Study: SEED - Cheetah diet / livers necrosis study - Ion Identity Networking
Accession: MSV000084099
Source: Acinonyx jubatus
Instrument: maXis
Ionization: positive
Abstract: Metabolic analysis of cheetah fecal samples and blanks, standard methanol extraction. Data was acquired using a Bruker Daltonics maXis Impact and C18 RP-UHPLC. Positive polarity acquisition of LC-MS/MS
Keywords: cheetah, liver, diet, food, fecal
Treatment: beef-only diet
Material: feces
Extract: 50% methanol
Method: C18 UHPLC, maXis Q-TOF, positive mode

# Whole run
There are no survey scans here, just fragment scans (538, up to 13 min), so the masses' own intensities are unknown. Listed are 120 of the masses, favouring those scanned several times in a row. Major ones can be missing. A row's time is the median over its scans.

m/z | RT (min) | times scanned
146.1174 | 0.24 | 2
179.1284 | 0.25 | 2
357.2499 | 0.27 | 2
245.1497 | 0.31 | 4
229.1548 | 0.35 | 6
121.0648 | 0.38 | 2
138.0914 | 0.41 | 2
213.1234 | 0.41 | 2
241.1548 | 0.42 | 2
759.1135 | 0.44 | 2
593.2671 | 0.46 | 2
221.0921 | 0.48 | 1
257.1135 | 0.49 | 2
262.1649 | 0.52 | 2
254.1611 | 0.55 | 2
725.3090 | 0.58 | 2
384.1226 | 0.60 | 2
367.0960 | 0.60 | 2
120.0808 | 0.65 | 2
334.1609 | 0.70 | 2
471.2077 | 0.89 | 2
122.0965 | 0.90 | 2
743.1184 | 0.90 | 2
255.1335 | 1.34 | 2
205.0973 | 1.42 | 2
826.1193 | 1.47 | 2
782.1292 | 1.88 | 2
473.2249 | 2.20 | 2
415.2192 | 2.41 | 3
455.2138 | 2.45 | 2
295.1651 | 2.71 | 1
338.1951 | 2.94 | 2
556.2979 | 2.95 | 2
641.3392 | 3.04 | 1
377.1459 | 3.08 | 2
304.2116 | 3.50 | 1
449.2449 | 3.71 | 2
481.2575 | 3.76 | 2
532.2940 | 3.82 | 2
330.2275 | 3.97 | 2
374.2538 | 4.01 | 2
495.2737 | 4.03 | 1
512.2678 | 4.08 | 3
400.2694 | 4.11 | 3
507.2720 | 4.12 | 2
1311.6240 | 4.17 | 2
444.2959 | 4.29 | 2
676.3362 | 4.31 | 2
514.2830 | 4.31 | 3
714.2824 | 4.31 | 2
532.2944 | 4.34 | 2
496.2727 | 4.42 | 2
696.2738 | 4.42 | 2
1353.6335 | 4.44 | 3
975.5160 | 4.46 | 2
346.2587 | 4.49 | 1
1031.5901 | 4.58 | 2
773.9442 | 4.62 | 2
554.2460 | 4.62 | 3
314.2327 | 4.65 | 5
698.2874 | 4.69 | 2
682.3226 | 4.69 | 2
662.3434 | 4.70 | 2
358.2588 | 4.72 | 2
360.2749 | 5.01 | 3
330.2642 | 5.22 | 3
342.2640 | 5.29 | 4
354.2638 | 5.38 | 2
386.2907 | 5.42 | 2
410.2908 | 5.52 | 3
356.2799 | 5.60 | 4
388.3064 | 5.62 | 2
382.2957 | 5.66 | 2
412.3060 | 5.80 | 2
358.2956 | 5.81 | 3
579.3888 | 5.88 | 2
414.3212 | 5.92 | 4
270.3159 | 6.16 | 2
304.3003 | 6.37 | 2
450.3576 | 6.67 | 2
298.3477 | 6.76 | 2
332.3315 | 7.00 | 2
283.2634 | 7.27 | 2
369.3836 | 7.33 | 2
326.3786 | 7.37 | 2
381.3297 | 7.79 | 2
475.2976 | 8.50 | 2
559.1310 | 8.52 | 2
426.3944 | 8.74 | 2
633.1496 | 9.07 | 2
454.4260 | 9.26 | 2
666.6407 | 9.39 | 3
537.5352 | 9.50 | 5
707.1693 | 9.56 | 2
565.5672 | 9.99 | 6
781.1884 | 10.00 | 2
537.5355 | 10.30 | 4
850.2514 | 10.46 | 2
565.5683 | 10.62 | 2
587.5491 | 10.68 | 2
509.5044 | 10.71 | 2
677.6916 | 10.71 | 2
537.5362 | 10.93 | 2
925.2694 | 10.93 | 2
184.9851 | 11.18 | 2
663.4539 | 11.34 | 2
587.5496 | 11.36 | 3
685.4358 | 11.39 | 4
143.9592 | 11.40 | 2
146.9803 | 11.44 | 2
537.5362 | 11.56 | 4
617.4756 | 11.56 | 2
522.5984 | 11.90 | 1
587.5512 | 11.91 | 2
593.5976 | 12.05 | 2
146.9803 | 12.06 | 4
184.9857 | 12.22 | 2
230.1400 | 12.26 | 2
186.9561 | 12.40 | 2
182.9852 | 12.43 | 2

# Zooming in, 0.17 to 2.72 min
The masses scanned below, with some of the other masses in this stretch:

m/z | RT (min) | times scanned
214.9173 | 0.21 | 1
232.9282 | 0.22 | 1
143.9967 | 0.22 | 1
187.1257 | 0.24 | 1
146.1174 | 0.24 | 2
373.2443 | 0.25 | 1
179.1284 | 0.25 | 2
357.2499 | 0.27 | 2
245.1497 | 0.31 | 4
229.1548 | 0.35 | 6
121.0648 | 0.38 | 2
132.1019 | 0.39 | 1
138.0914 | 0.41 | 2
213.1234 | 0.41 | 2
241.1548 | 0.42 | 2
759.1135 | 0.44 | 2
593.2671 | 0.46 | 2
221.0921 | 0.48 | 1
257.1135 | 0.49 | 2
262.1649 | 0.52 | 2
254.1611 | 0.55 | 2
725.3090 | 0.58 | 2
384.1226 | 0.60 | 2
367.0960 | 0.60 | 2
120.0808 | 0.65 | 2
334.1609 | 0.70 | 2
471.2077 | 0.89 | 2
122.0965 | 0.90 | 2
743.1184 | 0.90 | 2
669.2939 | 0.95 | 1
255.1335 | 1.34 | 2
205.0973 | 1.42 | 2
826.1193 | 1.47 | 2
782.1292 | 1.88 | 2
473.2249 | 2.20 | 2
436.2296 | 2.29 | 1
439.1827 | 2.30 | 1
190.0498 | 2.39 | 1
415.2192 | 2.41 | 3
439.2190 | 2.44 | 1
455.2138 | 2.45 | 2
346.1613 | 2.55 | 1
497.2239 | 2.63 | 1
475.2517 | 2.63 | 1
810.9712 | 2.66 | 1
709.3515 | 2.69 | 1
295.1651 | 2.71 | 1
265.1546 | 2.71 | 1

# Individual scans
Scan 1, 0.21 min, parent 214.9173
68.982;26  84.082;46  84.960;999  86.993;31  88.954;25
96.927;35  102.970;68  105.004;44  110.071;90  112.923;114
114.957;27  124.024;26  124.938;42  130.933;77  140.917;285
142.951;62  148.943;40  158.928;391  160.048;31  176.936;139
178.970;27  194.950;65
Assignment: Reads as inorganic or metal-containing ion. Confidence 0.80.

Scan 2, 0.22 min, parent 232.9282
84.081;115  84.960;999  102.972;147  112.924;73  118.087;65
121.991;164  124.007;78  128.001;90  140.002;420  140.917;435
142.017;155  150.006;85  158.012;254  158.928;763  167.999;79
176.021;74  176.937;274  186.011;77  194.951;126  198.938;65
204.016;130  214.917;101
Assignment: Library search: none. No formula scored well. Losses from the precursor: H2O to 214.917, C2H2O3 to 158.928.

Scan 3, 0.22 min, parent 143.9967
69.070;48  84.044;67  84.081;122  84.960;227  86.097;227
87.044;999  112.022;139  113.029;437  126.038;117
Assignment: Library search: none. No formula scored well.

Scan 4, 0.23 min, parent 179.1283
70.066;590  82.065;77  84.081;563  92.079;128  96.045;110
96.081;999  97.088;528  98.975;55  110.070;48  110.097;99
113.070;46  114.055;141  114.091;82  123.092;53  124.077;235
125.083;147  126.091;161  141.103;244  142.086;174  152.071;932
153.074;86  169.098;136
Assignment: Best ion formula, uncertain: C9H15N4+. This spectrum alone may not be enough to confirm it. Confidence 0.76.
Assigned peaks: 70.066 = C4H8N+ | 82.065 = C5H8N+ (loss of C4H7N3) | 84.081 = C5H10N+ (loss of C4H5N3) | 96.081 = C6H10N+ (loss of C3H5N3) | 110.070 = C5H8N3+ (loss of C4H7N) | 110.097 = C7H12N+ (loss of C2H3N3) | 123.092 = C7H11N2+ (loss of C2H4N2)

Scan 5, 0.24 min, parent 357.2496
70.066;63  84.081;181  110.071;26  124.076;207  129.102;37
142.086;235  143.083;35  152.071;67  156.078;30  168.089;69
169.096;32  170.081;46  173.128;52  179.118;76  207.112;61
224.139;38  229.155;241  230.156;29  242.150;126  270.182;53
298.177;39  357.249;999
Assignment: Best ion formula, uncertain: C17H33N4O4+. This spectrum alone may not be enough to confirm it. Confidence 0.54.
Assigned peaks: 70.066 = C4H8N+ | 84.081 = C5H10N+ | 110.071 = C5H8N3+ | 124.076 = C7H10NO+ | 129.102 = C6H13N2O+ | 142.086 = C7H12NO2+ | 152.071 = C8H10NO2+ | 168.089 = C8H12N2O2+• | 170.081 = C8H12NO3+ | 179.118 = C10H15N2O+ | 224.139 = C11H18N3O2+ | 229.155 = C11H21N2O3+ | 242.150 = C11H20N3O3+ | 270.182 = C13H24N3O3+ (loss of C4H9NO) | 298.177 = C14H24N3O4+ (loss of C3H9N) | 357.249 = C17H33N4O4+ (precursor)

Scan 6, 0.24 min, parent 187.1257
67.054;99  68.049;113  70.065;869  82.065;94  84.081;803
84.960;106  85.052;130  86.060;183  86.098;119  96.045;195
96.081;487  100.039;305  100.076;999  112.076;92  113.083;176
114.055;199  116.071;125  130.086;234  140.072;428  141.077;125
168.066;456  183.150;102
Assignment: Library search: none. No formula scored well. Fragments with one fitting formula: 96.081 C6H10N+, 84.081 C5H10N+, 82.065 C5H8N+, 70.065 C4H8N+, 68.049 C4H6N+, 67.054 C5H7+.

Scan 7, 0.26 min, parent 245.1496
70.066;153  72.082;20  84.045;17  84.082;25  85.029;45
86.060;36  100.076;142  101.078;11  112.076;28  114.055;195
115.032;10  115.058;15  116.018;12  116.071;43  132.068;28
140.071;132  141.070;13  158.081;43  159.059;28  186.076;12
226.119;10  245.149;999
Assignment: Ion C11H21N2O4+, likely [M]+ of C11H21N2O4; structure open. Confidence 0.90. Class: Carboxylic acids and derivatives.
Assigned peaks: 70.066 = C4H8N+ | 84.045 = C4H6NO+ | 84.082 = C5H10N+ | 85.029 = C4H5O2+ | 86.060 = C4H8NO+ | 100.076 = C5H10NO+ | 112.076 = C6H10NO+ | 114.055 = C5H8NO2+ | 116.071 = C5H10NO2+ | 132.068 = C8H8N2+• | 140.071 = C7H10NO2+ | 158.081 = C7H12NO3+ (loss of C4H9NO) | 186.076 = C8H12NO4+ (loss of C3H9N) | 245.149 = C11H21N2O4+ (precursor)
Possible structures for C11H21N2O4 [M]+ (probability): 18% C[N+](C)(C)C(CO)C(=O)N1CCCC1C(=O)O (in silico) | 82% other

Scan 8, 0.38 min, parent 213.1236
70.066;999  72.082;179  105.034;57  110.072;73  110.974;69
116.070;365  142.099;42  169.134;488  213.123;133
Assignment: The ion is C10H17N2O3+. Confidence 1.00. Class: Carboxylic acids and derivatives.
Assigned peaks: 72.082 = C4H10N+ | 105.034 = C7H5O+ | 116.070 = C5H10NO2+ (loss of C5H7NO) | 169.134 = C9H17N2O+ (loss of CO2) | 213.123 = C10H17N2O3+ (precursor)

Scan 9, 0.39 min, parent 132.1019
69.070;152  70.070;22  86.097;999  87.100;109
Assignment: Tentatively Isoleucine, CCC(C)C(N)C(=O)O or a related isomer (C6H13NO2, [M+H]+). Confidence 0.53. Class: Carboxylic acids and derivatives.
Assigned peaks: 69.070 = C5H9+ (loss of CH5NO2) | 86.097 = C5H12N+ (loss of CH2O2)

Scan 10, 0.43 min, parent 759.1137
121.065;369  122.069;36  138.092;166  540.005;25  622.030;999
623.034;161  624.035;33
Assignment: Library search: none. No formula scored well. Fragments with one fitting formula: 138.092 C8H12NO+, 121.065 C8H9O+.

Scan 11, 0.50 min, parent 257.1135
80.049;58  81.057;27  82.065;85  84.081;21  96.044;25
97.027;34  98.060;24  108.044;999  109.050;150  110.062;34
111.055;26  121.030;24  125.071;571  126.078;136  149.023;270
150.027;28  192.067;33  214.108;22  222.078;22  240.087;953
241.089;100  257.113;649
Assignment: [M+H]+ of C11H16N2O5; best candidate, uncertain: 1-(beta-Ribofuranosyl)-1,4-dihydronicotinamide, NC(=O)C1=CN(C2OC(CO)C(O)C2O)C=CC1. Confidence 0.56.
Assigned peaks: 80.049 = C5H6N+ | 82.065 = C5H8N+ | 108.044 = C6H6NO+ | 125.071 = C6H9N2O+ | 149.023 = C8H5O3+ | 240.087 = C11H14NO5+ (loss of NH3) | 257.113 = C11H17N2O5+ (precursor)
Possible structures for C11H16N2O5 [M+H]+ (probability): 56% 1-(beta-Ribofuranosyl)-1,4-dihydronicotinamide, NC(=O)C1=CN(C2OC(CO)C(O)C2O)C=CC1 | 3% NC(=O)C1=CN(C2(O)COC(CO)C2O)C=CC1 | 41% other

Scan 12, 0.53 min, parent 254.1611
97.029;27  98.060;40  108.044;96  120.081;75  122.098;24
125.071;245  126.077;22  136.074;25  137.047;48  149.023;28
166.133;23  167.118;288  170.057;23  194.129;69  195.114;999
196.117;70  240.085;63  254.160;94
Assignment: Tentatively Verpacamide A, NC(N)=NCCCC1NC(=O)C2CCCN2C1=O or a related isomer (C11H19N5O2, [M+H]+). Confidence 0.66. Class: Carboxylic acids and derivatives.
Assigned peaks: 108.044 = C6H6NO+ | 120.081 = C8H10N+ | 125.071 = C6H9N2O+ | 167.118 = C9H15N2O+ (loss of C2H5N3O) | 194.129 = C10H16N3O+ (loss of CH4N2O) | 195.114 = C10H15N2O2+ (loss of CH5N3) | 254.160 = C11H20N5O2+ (precursor)

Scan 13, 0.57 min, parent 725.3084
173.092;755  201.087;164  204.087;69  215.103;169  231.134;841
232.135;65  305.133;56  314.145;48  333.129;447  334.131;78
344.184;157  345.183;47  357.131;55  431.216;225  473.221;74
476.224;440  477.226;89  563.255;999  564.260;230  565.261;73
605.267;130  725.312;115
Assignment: Best ion formula, uncertain: C29H49N4O17+. Confidence 0.71.
Assigned peaks: 173.092 = C7H13N2O3+ | 201.087 = C8H13N2O4+ | 204.087 = C8H14NO5+ | 215.103 = C9H15N2O4+ | 231.134 = C10H19N2O4+ | 305.133 = C24H17+ | 314.145 = C11H24NO9+ | 333.129 = C13H21N2O8+ | 431.216 = C20H33NO9+• | 476.224 = C20H34N3O10+ | 725.312 = C29H49N4O17+ (precursor)

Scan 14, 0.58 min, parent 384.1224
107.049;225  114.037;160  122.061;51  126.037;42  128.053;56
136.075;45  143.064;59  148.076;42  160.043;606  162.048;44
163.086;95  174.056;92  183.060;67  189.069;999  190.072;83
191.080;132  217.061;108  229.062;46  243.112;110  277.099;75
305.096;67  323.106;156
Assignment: Tentatively amoxicilloic acid, CC1(C)SC(C(NC(=O)C(N)c2ccc(O)cc2)C(=O)O)NC1C(=O)O or a related isomer (C16H21N3O6S, [M+H]+). Confidence 0.59.
Assigned peaks: 107.049 = C7H7O+ | 114.037 = C5H8NS+ | 126.037 = C6H8NS+ | 128.053 = C6H10NS+ | 136.075 = C8H10NO+ | 143.064 = C6H11N2S+ | 148.076 = C9H10NO+ | 160.043 = C6H10NO2S+ | 163.086 = C9H11N2O+ | 174.056 = C10H8NO2+ | 189.069 = C7H13N2O2S+ | 217.061 = C11H9N2O3+ | 243.112 = C14H15N2O2+ | 305.096 = C15H17N2O3S+ (loss of CH5NO3) | 323.106 = C15H19N2O4S+ (loss of CH3NO2)

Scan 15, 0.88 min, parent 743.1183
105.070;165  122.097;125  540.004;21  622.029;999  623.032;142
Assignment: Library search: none. No formula scored well. Fragments with one fitting formula: 122.097 C8H12N+, 105.070 C8H9+.

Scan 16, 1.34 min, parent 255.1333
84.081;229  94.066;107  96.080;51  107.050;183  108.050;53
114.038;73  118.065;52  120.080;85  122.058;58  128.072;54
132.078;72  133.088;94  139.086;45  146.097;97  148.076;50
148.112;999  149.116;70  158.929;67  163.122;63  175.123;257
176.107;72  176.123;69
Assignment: Ion C12H19N2O4+, likely [M+H]+ of C12H18N2O4; structure open. Confidence 0.86.
Assigned peaks: 84.081 = C5H10N+ | 94.066 = C6H8N+ | 96.080 = C6H10N+ | 107.050 = C7H7O+ | 118.065 = C8H8N+ | 120.080 = C8H10N+ | 128.072 = C6H10NO2+ | 146.097 = C10H12N+ | 148.076 = C9H10NO+ | 148.112 = C10H14N+ | 175.123 = C11H15N2+ (loss of CH4O4) | 176.107 = C11H14NO+ (loss of CH5NO3)

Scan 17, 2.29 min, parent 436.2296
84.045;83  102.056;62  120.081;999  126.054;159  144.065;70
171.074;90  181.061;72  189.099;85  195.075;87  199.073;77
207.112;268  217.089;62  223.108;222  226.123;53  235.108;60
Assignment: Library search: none. No formula scored well. Fragments with one fitting formula: 144.065 C6H10NO3+, 120.081 C8H10N+.

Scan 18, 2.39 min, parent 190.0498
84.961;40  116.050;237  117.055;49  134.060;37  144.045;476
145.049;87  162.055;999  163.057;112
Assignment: [M+H]+ of C10H7NO3, probably Kynurenic acid, O=C(O)c1cc(=O)c2ccccc2[nH]1. Confidence 0.80. Class: Quinolines and derivatives.
Assigned peaks: 116.050 = C8H6N+ (loss of C2H2O3) | 144.045 = C9H6NO+ (loss of CH2O2) | 162.055 = C9H8NO2+ (loss of CO)
Possible structures for C10H7NO3 [M+H]+ (probability): 80% Kynurenic acid, O=C(O)c1cc(=O)c2ccccc2[nH]1 | 5% 8-hydroxy-2-quinolinecarboxylic acid, O=C(O)c1ccc2cccc(O)c2n1 | 15% other

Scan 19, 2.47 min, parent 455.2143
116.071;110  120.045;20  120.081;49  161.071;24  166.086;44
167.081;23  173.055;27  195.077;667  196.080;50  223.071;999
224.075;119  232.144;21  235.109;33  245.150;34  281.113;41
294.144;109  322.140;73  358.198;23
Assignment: Best ion formula, uncertain: C20H31N4O8+. This spectrum alone may not be enough to confirm it. Confidence 0.56.
Assigned peaks: 116.071 = C5H10NO2+ | 120.081 = C8H10N+ | 166.086 = C9H12NO2+ | 195.077 = C9H11N2O3+ | 223.071 = C10H11N2O4+ | 281.113 = C13H17N2O5+ | 294.144 = C14H20N3O4+ | 322.140 = C15H20N3O5+

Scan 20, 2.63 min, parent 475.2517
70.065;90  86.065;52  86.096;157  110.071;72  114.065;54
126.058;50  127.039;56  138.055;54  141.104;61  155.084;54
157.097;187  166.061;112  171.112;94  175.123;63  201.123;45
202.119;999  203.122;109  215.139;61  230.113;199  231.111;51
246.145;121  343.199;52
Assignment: Best ion formula, uncertain: C19H35N6O8+. Confidence 0.54.
Assigned peaks: 70.065 = C4H8N+ | 86.096 = C5H12N+ | 110.071 = C5H8N3+ | 127.039 = C6H7O3+ | 138.055 = C7H8NO2+ | 157.097 = C7H13N2O2+ | 166.061 = C7H8N3O2+ | 175.123 = C11H15N2+ | 201.123 = C9H17N2O3+ | 202.119 = C8H16N3O3+ | 215.139 = C10H19N2O3+ | 230.113 = C7H14N6O3+• | 246.145 = C10H20N3O4+ | 343.199 = C15H27N4O5+

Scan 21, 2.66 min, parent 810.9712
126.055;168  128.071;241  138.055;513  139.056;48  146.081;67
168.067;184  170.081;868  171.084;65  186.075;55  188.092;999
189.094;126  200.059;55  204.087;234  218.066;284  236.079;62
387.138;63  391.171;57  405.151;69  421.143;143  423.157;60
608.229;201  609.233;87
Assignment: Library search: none. No formula scored well. Fragments with one fitting formula: 146.081 C6H12NO3+, 138.055 C7H8NO2+, 128.071 C6H10NO2+, 126.055 C6H8NO2+.

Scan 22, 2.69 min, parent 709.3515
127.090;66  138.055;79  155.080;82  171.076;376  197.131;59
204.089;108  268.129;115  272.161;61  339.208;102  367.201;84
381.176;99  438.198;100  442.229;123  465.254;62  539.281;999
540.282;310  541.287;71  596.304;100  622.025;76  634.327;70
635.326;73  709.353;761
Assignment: Best ion formula, uncertain: C31H49N8O11+. Confidence 0.67.
Assigned peaks: 138.055 = C7H8NO2+ | 171.076 = C7H11N2O3+ | 204.089 = C9H10N5O+ | 268.129 = C12H18N3O4+ | 272.161 = C12H22N3O4+ | 339.208 = C21H27N2O2+ | 367.201 = C22H27N2O3+ | 596.304 = C26H42N7O9+ | 709.353 = C31H49N8O11+ (precursor)

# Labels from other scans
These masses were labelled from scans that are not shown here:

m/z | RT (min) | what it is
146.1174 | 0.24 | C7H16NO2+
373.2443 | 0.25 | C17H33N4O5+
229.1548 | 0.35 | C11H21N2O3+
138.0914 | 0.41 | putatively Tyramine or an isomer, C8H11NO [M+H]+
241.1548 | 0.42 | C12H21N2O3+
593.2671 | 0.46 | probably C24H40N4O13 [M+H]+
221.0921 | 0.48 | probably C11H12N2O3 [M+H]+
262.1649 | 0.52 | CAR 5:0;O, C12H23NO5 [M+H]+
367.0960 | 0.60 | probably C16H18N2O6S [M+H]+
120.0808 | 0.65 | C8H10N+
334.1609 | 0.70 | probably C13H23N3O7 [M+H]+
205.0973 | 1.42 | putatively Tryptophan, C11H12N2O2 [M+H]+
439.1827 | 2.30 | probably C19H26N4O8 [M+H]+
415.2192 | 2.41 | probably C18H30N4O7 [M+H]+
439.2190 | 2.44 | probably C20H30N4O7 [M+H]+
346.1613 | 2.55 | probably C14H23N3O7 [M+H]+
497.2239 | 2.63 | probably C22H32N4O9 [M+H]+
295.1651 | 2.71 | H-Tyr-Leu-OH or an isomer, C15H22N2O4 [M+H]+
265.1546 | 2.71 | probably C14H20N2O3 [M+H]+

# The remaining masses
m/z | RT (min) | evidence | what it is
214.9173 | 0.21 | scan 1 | probably an inorganic or metal-containing ion
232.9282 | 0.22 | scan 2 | unknown
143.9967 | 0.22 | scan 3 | unknown
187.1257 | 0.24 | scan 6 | unknown
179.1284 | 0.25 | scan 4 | tentatively C9H15N4+
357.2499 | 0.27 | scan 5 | tentatively C17H33N4O4+
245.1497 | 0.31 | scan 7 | probably C11H21N2O4 [M]+
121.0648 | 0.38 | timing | probably [M+H-NH3]+ of the molecule that gives 138.0914 (putatively Tyramine or an isomer)
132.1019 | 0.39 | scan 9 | tentatively Isoleucine or an isomer, C6H13NO2 [M+H]+
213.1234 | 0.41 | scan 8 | C10H17N2O3+
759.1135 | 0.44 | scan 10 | unknown
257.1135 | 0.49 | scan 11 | tentatively 1-(beta-Ribofuranosyl)-1,4-dihydronicotinamide, C11H16N2O5 [M+H]+
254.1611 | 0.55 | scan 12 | tentatively Verpacamide A or an isomer, C11H19N5O2 [M+H]+
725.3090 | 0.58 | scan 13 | tentatively C29H49N4O17+
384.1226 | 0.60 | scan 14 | tentatively amoxicilloic acid or an isomer, C16H21N3O6S [M+H]+
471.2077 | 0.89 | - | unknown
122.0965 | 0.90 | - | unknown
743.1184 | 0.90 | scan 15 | unknown
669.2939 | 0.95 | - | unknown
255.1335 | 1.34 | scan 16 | probably C12H18N2O4 [M+H]+
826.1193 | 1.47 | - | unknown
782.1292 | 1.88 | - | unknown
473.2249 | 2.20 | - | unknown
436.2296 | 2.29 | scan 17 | unknown
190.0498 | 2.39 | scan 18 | likely Kynurenic acid, C10H7NO3 [M+H]+
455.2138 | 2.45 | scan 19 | tentatively C20H31N4O8+
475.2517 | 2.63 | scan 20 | tentatively C19H35N6O8+
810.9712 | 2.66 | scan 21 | unknown
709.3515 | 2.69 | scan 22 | tentatively C31H49N8O11+

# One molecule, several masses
- At 0.41 min, 2 masses probably come from one molecule, putatively Tyramine or an isomer (C8H11NO): 138.0914 [M+H]+ and 121.0648 [M+H-NH3]+.